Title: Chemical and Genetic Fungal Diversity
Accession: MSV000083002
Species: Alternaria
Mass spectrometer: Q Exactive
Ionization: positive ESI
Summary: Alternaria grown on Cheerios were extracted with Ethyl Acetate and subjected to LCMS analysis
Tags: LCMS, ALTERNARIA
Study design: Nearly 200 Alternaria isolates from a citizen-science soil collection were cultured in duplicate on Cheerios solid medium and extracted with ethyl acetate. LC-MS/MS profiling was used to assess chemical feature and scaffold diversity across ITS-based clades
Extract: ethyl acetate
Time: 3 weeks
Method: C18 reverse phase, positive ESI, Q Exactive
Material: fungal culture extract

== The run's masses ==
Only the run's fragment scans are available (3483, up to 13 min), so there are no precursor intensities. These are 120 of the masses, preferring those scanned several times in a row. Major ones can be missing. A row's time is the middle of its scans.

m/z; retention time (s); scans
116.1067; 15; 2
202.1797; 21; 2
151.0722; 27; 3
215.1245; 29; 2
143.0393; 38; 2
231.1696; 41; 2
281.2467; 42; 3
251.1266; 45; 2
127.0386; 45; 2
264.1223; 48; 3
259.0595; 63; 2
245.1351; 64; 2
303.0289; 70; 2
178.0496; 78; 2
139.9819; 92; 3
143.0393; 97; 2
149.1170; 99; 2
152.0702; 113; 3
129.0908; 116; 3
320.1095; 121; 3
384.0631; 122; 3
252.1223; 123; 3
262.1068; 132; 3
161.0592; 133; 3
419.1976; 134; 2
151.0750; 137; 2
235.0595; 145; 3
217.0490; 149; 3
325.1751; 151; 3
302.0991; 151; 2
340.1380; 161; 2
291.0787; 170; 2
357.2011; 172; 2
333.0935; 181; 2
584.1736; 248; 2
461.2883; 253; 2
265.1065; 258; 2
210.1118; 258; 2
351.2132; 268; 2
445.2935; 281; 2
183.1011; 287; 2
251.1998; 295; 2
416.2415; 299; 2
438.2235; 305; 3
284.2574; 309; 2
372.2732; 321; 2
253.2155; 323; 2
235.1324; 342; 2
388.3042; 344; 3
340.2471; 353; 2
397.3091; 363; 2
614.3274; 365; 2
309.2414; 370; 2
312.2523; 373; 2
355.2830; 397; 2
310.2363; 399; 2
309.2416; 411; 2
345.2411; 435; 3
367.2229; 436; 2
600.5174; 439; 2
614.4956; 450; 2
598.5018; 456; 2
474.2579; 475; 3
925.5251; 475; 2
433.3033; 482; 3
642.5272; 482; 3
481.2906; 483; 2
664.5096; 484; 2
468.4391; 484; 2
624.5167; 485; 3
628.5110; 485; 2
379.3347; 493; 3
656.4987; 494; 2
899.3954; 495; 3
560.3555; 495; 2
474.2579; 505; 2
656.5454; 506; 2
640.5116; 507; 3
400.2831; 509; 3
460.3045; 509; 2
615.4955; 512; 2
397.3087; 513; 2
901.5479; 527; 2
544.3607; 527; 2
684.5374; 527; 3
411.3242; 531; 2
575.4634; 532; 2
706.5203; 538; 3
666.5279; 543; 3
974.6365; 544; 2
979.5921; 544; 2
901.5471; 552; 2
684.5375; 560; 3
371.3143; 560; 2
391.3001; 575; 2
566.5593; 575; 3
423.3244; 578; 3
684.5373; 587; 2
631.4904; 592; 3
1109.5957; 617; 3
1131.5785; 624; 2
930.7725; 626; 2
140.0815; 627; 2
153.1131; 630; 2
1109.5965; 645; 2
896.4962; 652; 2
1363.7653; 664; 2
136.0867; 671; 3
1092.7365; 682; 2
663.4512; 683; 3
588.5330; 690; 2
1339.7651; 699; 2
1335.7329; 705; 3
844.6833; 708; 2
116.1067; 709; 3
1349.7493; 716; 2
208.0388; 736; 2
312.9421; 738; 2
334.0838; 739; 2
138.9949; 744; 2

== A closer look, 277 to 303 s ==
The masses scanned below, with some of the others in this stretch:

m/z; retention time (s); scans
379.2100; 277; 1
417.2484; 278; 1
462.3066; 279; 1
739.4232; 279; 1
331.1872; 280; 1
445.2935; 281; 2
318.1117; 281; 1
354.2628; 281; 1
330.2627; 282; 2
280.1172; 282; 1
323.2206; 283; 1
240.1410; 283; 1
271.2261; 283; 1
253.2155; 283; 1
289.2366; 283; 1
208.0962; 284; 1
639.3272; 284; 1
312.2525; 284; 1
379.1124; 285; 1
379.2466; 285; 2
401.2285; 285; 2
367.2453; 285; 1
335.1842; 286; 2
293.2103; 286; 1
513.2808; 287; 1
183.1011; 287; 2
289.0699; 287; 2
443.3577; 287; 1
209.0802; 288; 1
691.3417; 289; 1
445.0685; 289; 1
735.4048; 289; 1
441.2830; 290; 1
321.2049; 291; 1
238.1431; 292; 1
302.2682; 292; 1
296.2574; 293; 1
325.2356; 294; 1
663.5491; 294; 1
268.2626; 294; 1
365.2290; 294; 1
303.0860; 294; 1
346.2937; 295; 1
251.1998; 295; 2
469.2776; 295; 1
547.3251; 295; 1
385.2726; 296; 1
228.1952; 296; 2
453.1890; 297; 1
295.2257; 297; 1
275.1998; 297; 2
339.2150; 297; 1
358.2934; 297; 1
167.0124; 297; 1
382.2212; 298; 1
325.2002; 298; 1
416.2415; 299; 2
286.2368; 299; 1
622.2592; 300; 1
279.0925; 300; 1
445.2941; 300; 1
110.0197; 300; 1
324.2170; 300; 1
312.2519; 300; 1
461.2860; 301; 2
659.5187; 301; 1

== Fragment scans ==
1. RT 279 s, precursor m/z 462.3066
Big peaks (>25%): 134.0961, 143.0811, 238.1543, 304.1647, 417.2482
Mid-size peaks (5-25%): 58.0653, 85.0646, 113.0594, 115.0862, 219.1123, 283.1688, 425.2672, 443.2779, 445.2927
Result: Precursor loses C2H7N to 417.2482. By mass alone: 143.0811 C6H11N2O2+, 134.0961 C9H12N+, 115.0862 C5H11N2O+, 113.0594 C6H9O2+, 85.0646 C5H9O+, 58.0653 C3H8N+. No confident formula. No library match.

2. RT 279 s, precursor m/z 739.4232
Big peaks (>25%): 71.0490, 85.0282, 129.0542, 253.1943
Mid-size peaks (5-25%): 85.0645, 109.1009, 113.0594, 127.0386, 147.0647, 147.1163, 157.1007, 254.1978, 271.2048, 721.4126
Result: Tentatively CC1OC(OC2C(OC3CCC4(C)C(=CCC5C4CCC4(C)C5CC5OC6(CCC(CO)CO6)C(C)C54)C3)OC(CO)C(O)C2O)C(O)C(O)C1O or a related isomer (C39H62O13, [M+H]+).
Fragment ions: 71.0490: C4H7O+ | 85.0282: C4H5O2+ | 85.0645: C5H9O+ | 109.1009: C8H13+ | 113.0594: C6H9O2+ | 127.0386: C6H7O3+ | 129.0542: C6H9O3+ | 147.0647: C6H11O4+ | 147.1163: C11H15+ | 157.1007: C12H13+ | 253.1943: C19H25+ | 271.2048: C19H27O+ | 721.4126: C39H61O12+ (H2O lost)

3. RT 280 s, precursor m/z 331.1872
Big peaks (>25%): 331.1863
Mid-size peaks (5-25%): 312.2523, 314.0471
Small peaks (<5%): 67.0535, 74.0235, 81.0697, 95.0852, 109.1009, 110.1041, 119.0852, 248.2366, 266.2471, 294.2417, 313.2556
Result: Tentative composition C18H28NaO4+. This scan alone may not settle the call.

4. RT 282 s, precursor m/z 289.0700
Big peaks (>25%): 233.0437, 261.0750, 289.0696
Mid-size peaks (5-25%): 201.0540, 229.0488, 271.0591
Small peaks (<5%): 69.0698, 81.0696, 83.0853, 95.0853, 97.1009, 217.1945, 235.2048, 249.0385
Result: Composition C15H13O6+; not identified further.
Fragment ions: 201.0540: C12H9O3+ (C3H4O3 lost) | 229.0488: C13H9O4+ (C2H4O2 lost) | 233.0437: C12H9O5+ (C3H4O lost) | 249.0385: C12H9O6+ (C3H4 lost) | 261.0750: C14H13O5+ (CO lost) | 271.0591: C15H11O5+ (H2O lost) | 289.0696: C15H13O6+ precursor

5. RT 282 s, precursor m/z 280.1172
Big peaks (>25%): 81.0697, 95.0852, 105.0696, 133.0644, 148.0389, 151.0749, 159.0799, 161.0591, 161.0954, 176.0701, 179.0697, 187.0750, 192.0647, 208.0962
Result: Composition C14H18NO5+; not identified further.
Candidates, with the chance of each: C=C1C(O)C2(C(=O)N1OC)C(=CCC)C=CC(=O)C2O as [M+H]+ (0.32) | CCC=C1C=CC(=O)C(O)C12C(=O)N(OC)C1(C)OC21 as [M+H]+ (0.08) | CC=CC1C=CC(=O)C(O)C12C(=O)N(OC)C(C)(O)C2O as [M+H-H2O]+ (0.04) | none of these (0.56)
Fragment ions: 81.0697: C6H9+ | 95.0852: C7H11+ | 105.0696: C8H9+ | 133.0644: C9H9O+ | 148.0389: C8H6NO2+ | 151.0749: C9H11O2+ | 159.0799: C11H11O+ | 161.0591: C10H9O2+ | 161.0954: C11H13O+ | 176.0701: C10H10NO2+ | 179.0697: C10H11O3+ | 187.0750: C12H11O2+ (C2H7NO3 lost) | 192.0647: C10H10NO3+ (C4H8O2 lost) | 208.0962: C11H14NO3+ (C3H4O2 lost)

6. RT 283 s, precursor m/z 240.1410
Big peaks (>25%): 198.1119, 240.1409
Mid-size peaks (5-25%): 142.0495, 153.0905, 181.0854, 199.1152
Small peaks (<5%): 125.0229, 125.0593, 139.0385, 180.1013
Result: Tentative composition C12H19N2O3+. What was isolated is the M+1 isotope of that ion.

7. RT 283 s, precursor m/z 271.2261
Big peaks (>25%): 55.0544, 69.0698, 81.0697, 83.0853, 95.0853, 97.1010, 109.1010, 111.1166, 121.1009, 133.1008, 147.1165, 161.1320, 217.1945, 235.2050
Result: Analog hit: 16-hydroxypalmitic acid | O=C(O)CCCCCCCCCCCCCCCO | [M+H]+ | delta -2.0157 | -H2. So [M+H]+ of C16H30O3. Reads as two fewer hydrogens (one more ring or double bond). The scaffold is a hypothesis.
Fragment ions: 55.0544: C4H7+ | 69.0698: C5H9+ | 81.0697: C6H9+ | 83.0853: C6H11+ | 95.0853: C7H11+ | 97.1010: C7H13+ | 109.1010: C8H13+ | 111.1166: C8H15+ | 133.1008: C10H13+ | 147.1165: C11H15+ | 217.1945: C16H25+ (3 H2O lost) | 235.2050: C16H27O+ (2 H2O lost)

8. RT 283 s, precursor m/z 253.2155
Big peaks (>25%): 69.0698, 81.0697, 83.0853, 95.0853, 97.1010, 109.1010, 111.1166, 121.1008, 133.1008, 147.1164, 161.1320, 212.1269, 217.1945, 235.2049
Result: Elutes with scan 7, and together they fit one molecule, C16H30O3, as [M+H]+ there and [M+H-H2O]+ here. The ion is then C16H29O2+.
Fragment ions: 69.0698: C5H9+ | 81.0697: C6H9+ | 83.0853: C6H11+ | 95.0853: C7H11+ | 97.1010: C7H13+ | 109.1010: C8H13+ | 111.1166: C8H15+ | 133.1008: C10H13+ | 217.1945: C16H25+ (2 H2O lost) | 235.2049: C16H27O+ (H2O lost)

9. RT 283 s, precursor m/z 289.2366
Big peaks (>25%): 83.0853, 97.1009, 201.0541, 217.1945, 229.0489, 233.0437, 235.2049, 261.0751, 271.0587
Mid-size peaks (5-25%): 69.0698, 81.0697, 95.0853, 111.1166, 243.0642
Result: Tentative composition C16H33O4+.

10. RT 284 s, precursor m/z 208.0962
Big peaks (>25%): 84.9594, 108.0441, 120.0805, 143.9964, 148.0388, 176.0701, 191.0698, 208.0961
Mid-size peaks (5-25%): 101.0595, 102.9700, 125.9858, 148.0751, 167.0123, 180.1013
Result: Tentative composition C11H14NO3+.
Fragment ions: 101.0595: C5H9O2+ | 108.0441: C6H6NO+ | 120.0805: C8H10N+ (C3H4O3 lost) | 148.0388: C8H6NO2+ (C3H8O lost) | 148.0751: C9H10NO+ (C2H4O2 lost) | 176.0701: C10H10NO2+ (CH4O lost) | 180.1013: C10H14NO2+ (CO lost) | 191.0698: C11H11O3+ (NH3 lost) | 208.0961: C11H14NO3+ precursor

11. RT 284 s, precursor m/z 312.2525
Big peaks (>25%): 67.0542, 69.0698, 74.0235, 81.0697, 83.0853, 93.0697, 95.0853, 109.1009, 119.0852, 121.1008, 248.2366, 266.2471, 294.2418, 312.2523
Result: Composition C18H34NO3+; not identified further.
Fragment ions: 67.0542: C5H7+ | 69.0698: C5H9+ | 74.0235: C2H4NO2+ | 81.0697: C6H9+ | 83.0853: C6H11+ | 93.0697: C7H9+ | 95.0853: C7H11+ | 109.1009: C8H13+ | 119.0852: C9H11+ | 248.2366: C17H30N+ (CH2O2 + H2O lost) | 266.2471: C17H32NO+ (CH2O2 lost) | 294.2418: C18H32NO2+ (H2O lost) | 312.2523: C18H34NO3+ precursor

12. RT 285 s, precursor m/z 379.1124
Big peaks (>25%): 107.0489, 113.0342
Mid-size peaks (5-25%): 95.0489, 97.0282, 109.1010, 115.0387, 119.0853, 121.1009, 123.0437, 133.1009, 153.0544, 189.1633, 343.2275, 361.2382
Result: Ion C17H19N2O8+, likely [M+H]+ of C17H18N2O8; structure open. Likely class: Pyrimidine nucleosides.
Fragment ions: 95.0489: C6H7O+ | 97.0282: C5H5O2+ | 107.0489: C7H7O+ | 109.1010: C8H13+ | 113.0342: C4H5N2O2+ | 119.0853: C9H11+ | 123.0437: C7H7O2+ | 133.1009: C10H13+ | 153.0544: C8H9O3+

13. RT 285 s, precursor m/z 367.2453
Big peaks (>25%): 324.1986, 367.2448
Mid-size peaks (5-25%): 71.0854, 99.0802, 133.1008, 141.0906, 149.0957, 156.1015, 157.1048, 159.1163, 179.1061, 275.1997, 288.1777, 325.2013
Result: Composition C21H35O5+; not identified further.
Fragment ions: 71.0854: C5H11+ | 99.0802: C6H11O+ | 133.1008: C10H13+ | 141.0906: C8H13O2+ | 149.0957: C10H13O+ | 159.1163: C12H15+ | 179.1061: C11H15O2+ | 275.1997: C18H27O2+ (C3H8O3 lost) | 367.2448: C21H35O5+ precursor

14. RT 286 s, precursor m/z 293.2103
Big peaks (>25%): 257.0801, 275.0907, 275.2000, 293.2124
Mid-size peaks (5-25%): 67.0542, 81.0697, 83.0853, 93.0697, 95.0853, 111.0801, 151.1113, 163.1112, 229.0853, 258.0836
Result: Composition C18H29O3+; not identified further.
Fragment ions: 67.0542: C5H7+ | 81.0697: C6H9+ | 83.0853: C6H11+ | 93.0697: C7H9+ | 95.0853: C7H11+ | 111.0801: C7H11O+ | 151.1113: C10H15O+ | 163.1112: C11H15O+ | 275.2000: C18H27O2+ (H2O lost) | 293.2124: C18H29O3+ precursor

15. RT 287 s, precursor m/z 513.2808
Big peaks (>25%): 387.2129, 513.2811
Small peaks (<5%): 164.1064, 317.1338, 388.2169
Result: Ion C28H42NaO7+, likely [M+Na]+ of C28H42O7; structure open.
Fragment ions: 387.2129: C21H32NaO5+ | 513.2811: C28H42NaO7+ precursor

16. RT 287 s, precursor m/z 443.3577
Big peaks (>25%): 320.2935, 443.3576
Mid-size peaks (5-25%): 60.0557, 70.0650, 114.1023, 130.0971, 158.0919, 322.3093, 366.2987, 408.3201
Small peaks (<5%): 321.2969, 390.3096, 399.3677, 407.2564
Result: Ion C23H47N4O4+, likely [M+H]+ of C23H46N4O4; structure open.
Candidates for C23H46N4O4 [M+H]+, with the chance of each: NC(N)=NCCCC(NCCCCCCCCCCCCCCCCC(=O)O)C(=O)O (in silico) (0.12) | 3-hydroxyheptadecanoyl arginine, CCCCCCCCCCCCCCC(O)CC(=O)NC(CCCNC(=N)N)C(=O)O (in silico) (0.05) | none of these (0.83)
Fragment ions: 70.0650: C4H8N+ | 114.1023: C5H12N3+ | 130.0971: C5H12N3O+ | 158.0919: C6H12N3O2+ | 320.2935: C21H38NO+ | 322.3093: C21H40NO+ | 366.2987: C22H40NO3+ (CH7N3O lost) | 390.3096: C23H40N3O2+ (2 H2O + NH3 lost) | 399.3677: C22H47N4O2+ (CO2 lost) | 408.3201: C23H42N3O3+ (H2O + NH3 lost) | 443.3576: C23H47N4O4+ precursor

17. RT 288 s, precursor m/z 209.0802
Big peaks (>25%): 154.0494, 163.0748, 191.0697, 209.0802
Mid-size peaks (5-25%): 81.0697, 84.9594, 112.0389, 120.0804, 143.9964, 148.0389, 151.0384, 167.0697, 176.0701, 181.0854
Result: Ion C11H13O4+, likely [M+H]+ of C11H12O4; structure open.
Candidates for C11H12O4 [M+H]+, with the chance of each: 6-Methoxymellein, COc1cc(O)c2c(c1)CC(C)OC2=O (0.06) | Monaschromone, Cc1c(O)cc2c(c1O)C(=O)OC(C)C2 (0.04) | 2,4-dihydroxy-3-methyl-6-(2-oxopropyl)benzaldehyde, CC(=O)Cc1cc(O)c(C)c(O)c1C=O (0.03) | none of these (0.87)
Fragment ions: 81.0697: C6H9+ | 151.0384: C8H7O3+ (C3H6O lost) | 163.0748: C10H11O2+ (CH2O2 lost) | 167.0697: C9H11O3+ (C2H2O lost) | 181.0854: C10H13O3+ (CO lost) | 191.0697: C11H11O3+ (H2O lost) | 209.0802: C11H13O4+ precursor

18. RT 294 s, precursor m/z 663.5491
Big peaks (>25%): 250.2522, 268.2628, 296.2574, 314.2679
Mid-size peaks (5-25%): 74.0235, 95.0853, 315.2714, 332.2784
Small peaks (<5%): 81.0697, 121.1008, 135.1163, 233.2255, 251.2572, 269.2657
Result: Composition C36H75N2O8+; not identified further.
Fragment ions: 74.0235: C2H4NO2+ | 95.0853: C7H11+ | 250.2522: C17H32N+ | 268.2628: C17H34NO+ | 296.2574: C18H34NO2+ | 314.2679: C18H36NO3+ | 332.2784: C18H38NO4+

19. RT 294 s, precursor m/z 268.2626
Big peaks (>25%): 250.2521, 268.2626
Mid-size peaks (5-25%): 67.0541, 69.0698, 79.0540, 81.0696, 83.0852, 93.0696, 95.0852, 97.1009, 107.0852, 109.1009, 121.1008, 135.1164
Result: Composition C17H34NO+; not identified further.
Fragment ions: 67.0541: C5H7+ | 69.0698: C5H9+ | 79.0540: C6H7+ | 81.0696: C6H9+ | 83.0852: C6H11+ | 93.0696: C7H9+ | 95.0852: C7H11+ | 97.1009: C7H13+ | 107.0852: C8H11+ | 109.1009: C8H13+ | 135.1164: C10H15+ | 250.2521: C17H32N+ (H2O lost) | 268.2626: C17H34NO+ precursor

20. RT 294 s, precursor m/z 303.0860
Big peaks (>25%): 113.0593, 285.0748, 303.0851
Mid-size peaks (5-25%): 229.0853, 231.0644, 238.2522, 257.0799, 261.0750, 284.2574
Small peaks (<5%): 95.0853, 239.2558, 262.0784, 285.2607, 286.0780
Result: Ion C16H15O6+, likely [M+H]+ of C16H14O6; structure open.
Fragment ions: 113.0593: C6H9O2+ | 229.0853: C14H13O3+ (C2H2O3 lost) | 231.0644: C13H11O4+ (C3H4O2 lost) | 257.0799: C15H13O4+ (CH2O2 lost) | 261.0750: C14H13O5+ (C2H2O lost) | 285.0748: C16H13O5+ (H2O lost) | 303.0851: C16H15O6+ precursor

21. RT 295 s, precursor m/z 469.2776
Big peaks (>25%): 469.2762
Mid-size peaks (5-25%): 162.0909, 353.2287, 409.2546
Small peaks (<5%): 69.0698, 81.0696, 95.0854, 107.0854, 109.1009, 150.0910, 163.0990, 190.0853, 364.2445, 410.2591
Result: Tentative composition C25H41O8+. Another ion of the same compound would help confirm this.

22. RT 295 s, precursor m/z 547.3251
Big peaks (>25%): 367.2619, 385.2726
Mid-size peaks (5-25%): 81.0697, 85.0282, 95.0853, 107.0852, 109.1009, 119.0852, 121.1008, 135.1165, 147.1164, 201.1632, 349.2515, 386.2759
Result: Ion C31H47O8+, likely [M+H]+ of C31H46O8; structure open.
Fragment ions: 81.0697: C6H9+ | 85.0282: C4H5O2+ | 95.0853: C7H11+ | 107.0852: C8H11+ | 109.1009: C8H13+ | 119.0852: C9H11+ | 135.1165: C10H15+ | 147.1164: C11H15+ | 201.1632: C15H21+ | 349.2515: C25H33O+ | 367.2619: C25H35O2+ | 385.2726: C25H37O3+

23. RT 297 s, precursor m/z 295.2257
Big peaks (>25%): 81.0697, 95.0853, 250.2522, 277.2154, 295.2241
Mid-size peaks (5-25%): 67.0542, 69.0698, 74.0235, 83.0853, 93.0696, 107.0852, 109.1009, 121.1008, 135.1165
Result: Composition C18H31O3+; not identified further.
Fragment ions: 67.0542: C5H7+ | 69.0698: C5H9+ | 81.0697: C6H9+ | 83.0853: C6H11+ | 93.0696: C7H9+ | 95.0853: C7H11+ | 107.0852: C8H11+ | 109.1009: C8H13+ | 135.1165: C10H15+ | 277.2154: C18H29O2+ (H2O lost) | 295.2241: C18H31O3+ precursor

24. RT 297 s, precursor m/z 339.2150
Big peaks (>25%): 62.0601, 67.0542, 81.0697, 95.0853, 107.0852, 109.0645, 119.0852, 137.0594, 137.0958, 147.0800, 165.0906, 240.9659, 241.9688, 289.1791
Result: Ion C19H31O5+, likely [M+H]+ of C19H30O5; structure open.
Candidates for C19H30O5 [M+H]+, with the chance of each: COC(=O)C=C(C)C=C(C)CC(C)CCCCC1OC(=O)C1CO (0.08) | COCC1C(=O)OC1CCCCC(C)CC(C)=CC(C)=CC(=O)O (0.04) | none of these (0.88)
Fragment ions: 67.0542: C5H7+ | 81.0697: C6H9+ | 95.0853: C7H11+ | 107.0852: C8H11+ | 109.0645: C7H9O+ | 119.0852: C9H11+ | 137.0594: C8H9O2+ | 137.0958: C9H13O+ | 147.0800: C10H11O+ | 165.0906: C10H13O2+ | 289.1791: C18H25O3+

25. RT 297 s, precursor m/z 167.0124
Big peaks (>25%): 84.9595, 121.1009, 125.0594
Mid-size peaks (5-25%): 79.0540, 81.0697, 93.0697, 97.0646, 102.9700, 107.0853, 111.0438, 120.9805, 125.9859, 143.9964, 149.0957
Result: Reads as inorganic or metal-containing ion. This scan alone may not settle the call.

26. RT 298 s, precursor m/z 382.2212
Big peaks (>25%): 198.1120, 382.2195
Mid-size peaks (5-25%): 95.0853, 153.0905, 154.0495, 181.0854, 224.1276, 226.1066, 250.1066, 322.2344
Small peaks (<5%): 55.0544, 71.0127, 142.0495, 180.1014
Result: Tentative composition C20H32NO6+. This scan alone may not settle the call.
Fragment ions: 55.0544: C4H7+ | 71.0127: C3H3O2+ | 95.0853: C7H11+ | 153.0905: C9H13O2+ | 154.0495: C7H8NO3+ | 180.1014: C10H14NO2+ | 181.0854: C10H13O3+ | 198.1120: C10H16NO3+ | 224.1276: C12H18NO3+ | 226.1066: C11H16NO4+ | 250.1066: C13H16NO4+ | 382.2195: C20H32NO6+ precursor

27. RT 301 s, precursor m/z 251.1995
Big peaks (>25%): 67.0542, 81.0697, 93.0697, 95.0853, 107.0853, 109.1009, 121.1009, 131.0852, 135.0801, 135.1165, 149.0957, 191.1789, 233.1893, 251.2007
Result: Ion C16H27O2+, likely [M+H]+ of C16H26O2; structure open. Likely class: Fatty Acyls.
Fragment ions: 67.0542: C5H7+ | 81.0697: C6H9+ | 93.0697: C7H9+ | 95.0853: C7H11+ | 107.0853: C8H11+ | 109.1009: C8H13+ | 131.0852: C10H11+ | 135.0801: C9H11O+ | 135.1165: C10H15+ | 149.0957: C10H13O+ | 191.1789: C14H23+ (C2H4O2 lost) | 233.1893: C16H25O+ (H2O lost) | 251.2007: C16H27O2+ precursor

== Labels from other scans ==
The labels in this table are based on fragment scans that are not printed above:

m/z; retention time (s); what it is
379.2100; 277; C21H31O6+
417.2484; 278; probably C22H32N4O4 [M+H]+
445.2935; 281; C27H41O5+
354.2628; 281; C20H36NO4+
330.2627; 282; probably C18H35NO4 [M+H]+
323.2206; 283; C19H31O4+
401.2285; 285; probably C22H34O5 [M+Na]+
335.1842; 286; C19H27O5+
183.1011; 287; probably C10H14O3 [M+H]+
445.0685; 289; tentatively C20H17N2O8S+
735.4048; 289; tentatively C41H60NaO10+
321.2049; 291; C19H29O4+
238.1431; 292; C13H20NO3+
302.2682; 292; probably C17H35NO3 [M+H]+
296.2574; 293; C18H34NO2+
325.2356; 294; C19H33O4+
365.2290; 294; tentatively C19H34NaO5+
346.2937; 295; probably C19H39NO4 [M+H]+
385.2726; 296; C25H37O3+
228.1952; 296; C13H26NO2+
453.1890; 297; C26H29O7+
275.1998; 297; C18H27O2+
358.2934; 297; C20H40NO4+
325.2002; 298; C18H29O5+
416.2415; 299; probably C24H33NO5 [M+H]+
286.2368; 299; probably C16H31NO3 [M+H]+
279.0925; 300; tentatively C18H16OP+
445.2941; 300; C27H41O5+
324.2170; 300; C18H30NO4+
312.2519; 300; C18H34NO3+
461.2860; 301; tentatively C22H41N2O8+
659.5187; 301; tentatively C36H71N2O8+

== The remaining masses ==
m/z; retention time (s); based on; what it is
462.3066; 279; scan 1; no label
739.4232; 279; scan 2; tentatively CC1OC(OC2C(OC3CCC4(C)C(=CCC5C4CCC4(C)C5CC5OC6(CCC(CO)CO6)C(C)C54)C3)OC(CO)C(O)C2O)C(O)C(O)C1O or an isomer, C39H62O13 [M+H]+
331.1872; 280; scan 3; tentatively C18H28NaO4+
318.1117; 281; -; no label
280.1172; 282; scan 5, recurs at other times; C14H18NO5+ (perhaps background, or a peak's tail)
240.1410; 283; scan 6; perhaps an isotope peak of C12H19N2O3+
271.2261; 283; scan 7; probably C16H30O3 [M+H]+
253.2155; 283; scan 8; C16H29O2+
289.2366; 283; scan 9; tentatively C16H33O4+
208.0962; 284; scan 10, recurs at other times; tentatively C11H14NO3+ (perhaps background, or a peak's tail)
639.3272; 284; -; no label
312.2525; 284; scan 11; C18H34NO3+
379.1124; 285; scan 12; probably C17H18N2O8 [M+H]+
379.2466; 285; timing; probably [M+H]+ of the molecule that gives 401.2285 (C22H34O5)
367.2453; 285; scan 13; C21H35O5+
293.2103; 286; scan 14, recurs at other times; C18H29O3+ (perhaps background, or a peak's tail)
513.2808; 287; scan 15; probably C28H42O7 [M+Na]+
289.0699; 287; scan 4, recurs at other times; C15H13O6+ (perhaps background, or a peak's tail)
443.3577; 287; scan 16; probably C23H46N4O4 [M+H]+
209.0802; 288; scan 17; probably C11H12O4 [M+H]+
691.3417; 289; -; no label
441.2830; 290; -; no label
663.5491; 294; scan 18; C36H75N2O8+
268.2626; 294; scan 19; C17H34NO+
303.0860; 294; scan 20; probably C16H14O6 [M+H]+
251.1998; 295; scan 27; probably C16H26O2 [M+H]+
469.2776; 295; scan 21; tentatively C25H41O8+
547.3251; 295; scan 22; probably C31H46O8 [M+H]+
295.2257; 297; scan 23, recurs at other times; C18H31O3+ (perhaps background, or a peak's tail)
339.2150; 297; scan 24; probably C19H30O5 [M+H]+
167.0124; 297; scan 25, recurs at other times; probably an inorganic or metal-containing ion (perhaps background, or a peak's tail)
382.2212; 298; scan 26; tentatively C20H32NO6+
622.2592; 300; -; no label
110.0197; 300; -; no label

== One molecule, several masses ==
- At 285 s, 2 masses probably come from one molecule, C22H34O5: 401.2285 [M+Na]+ and 379.2466 [M+H]+.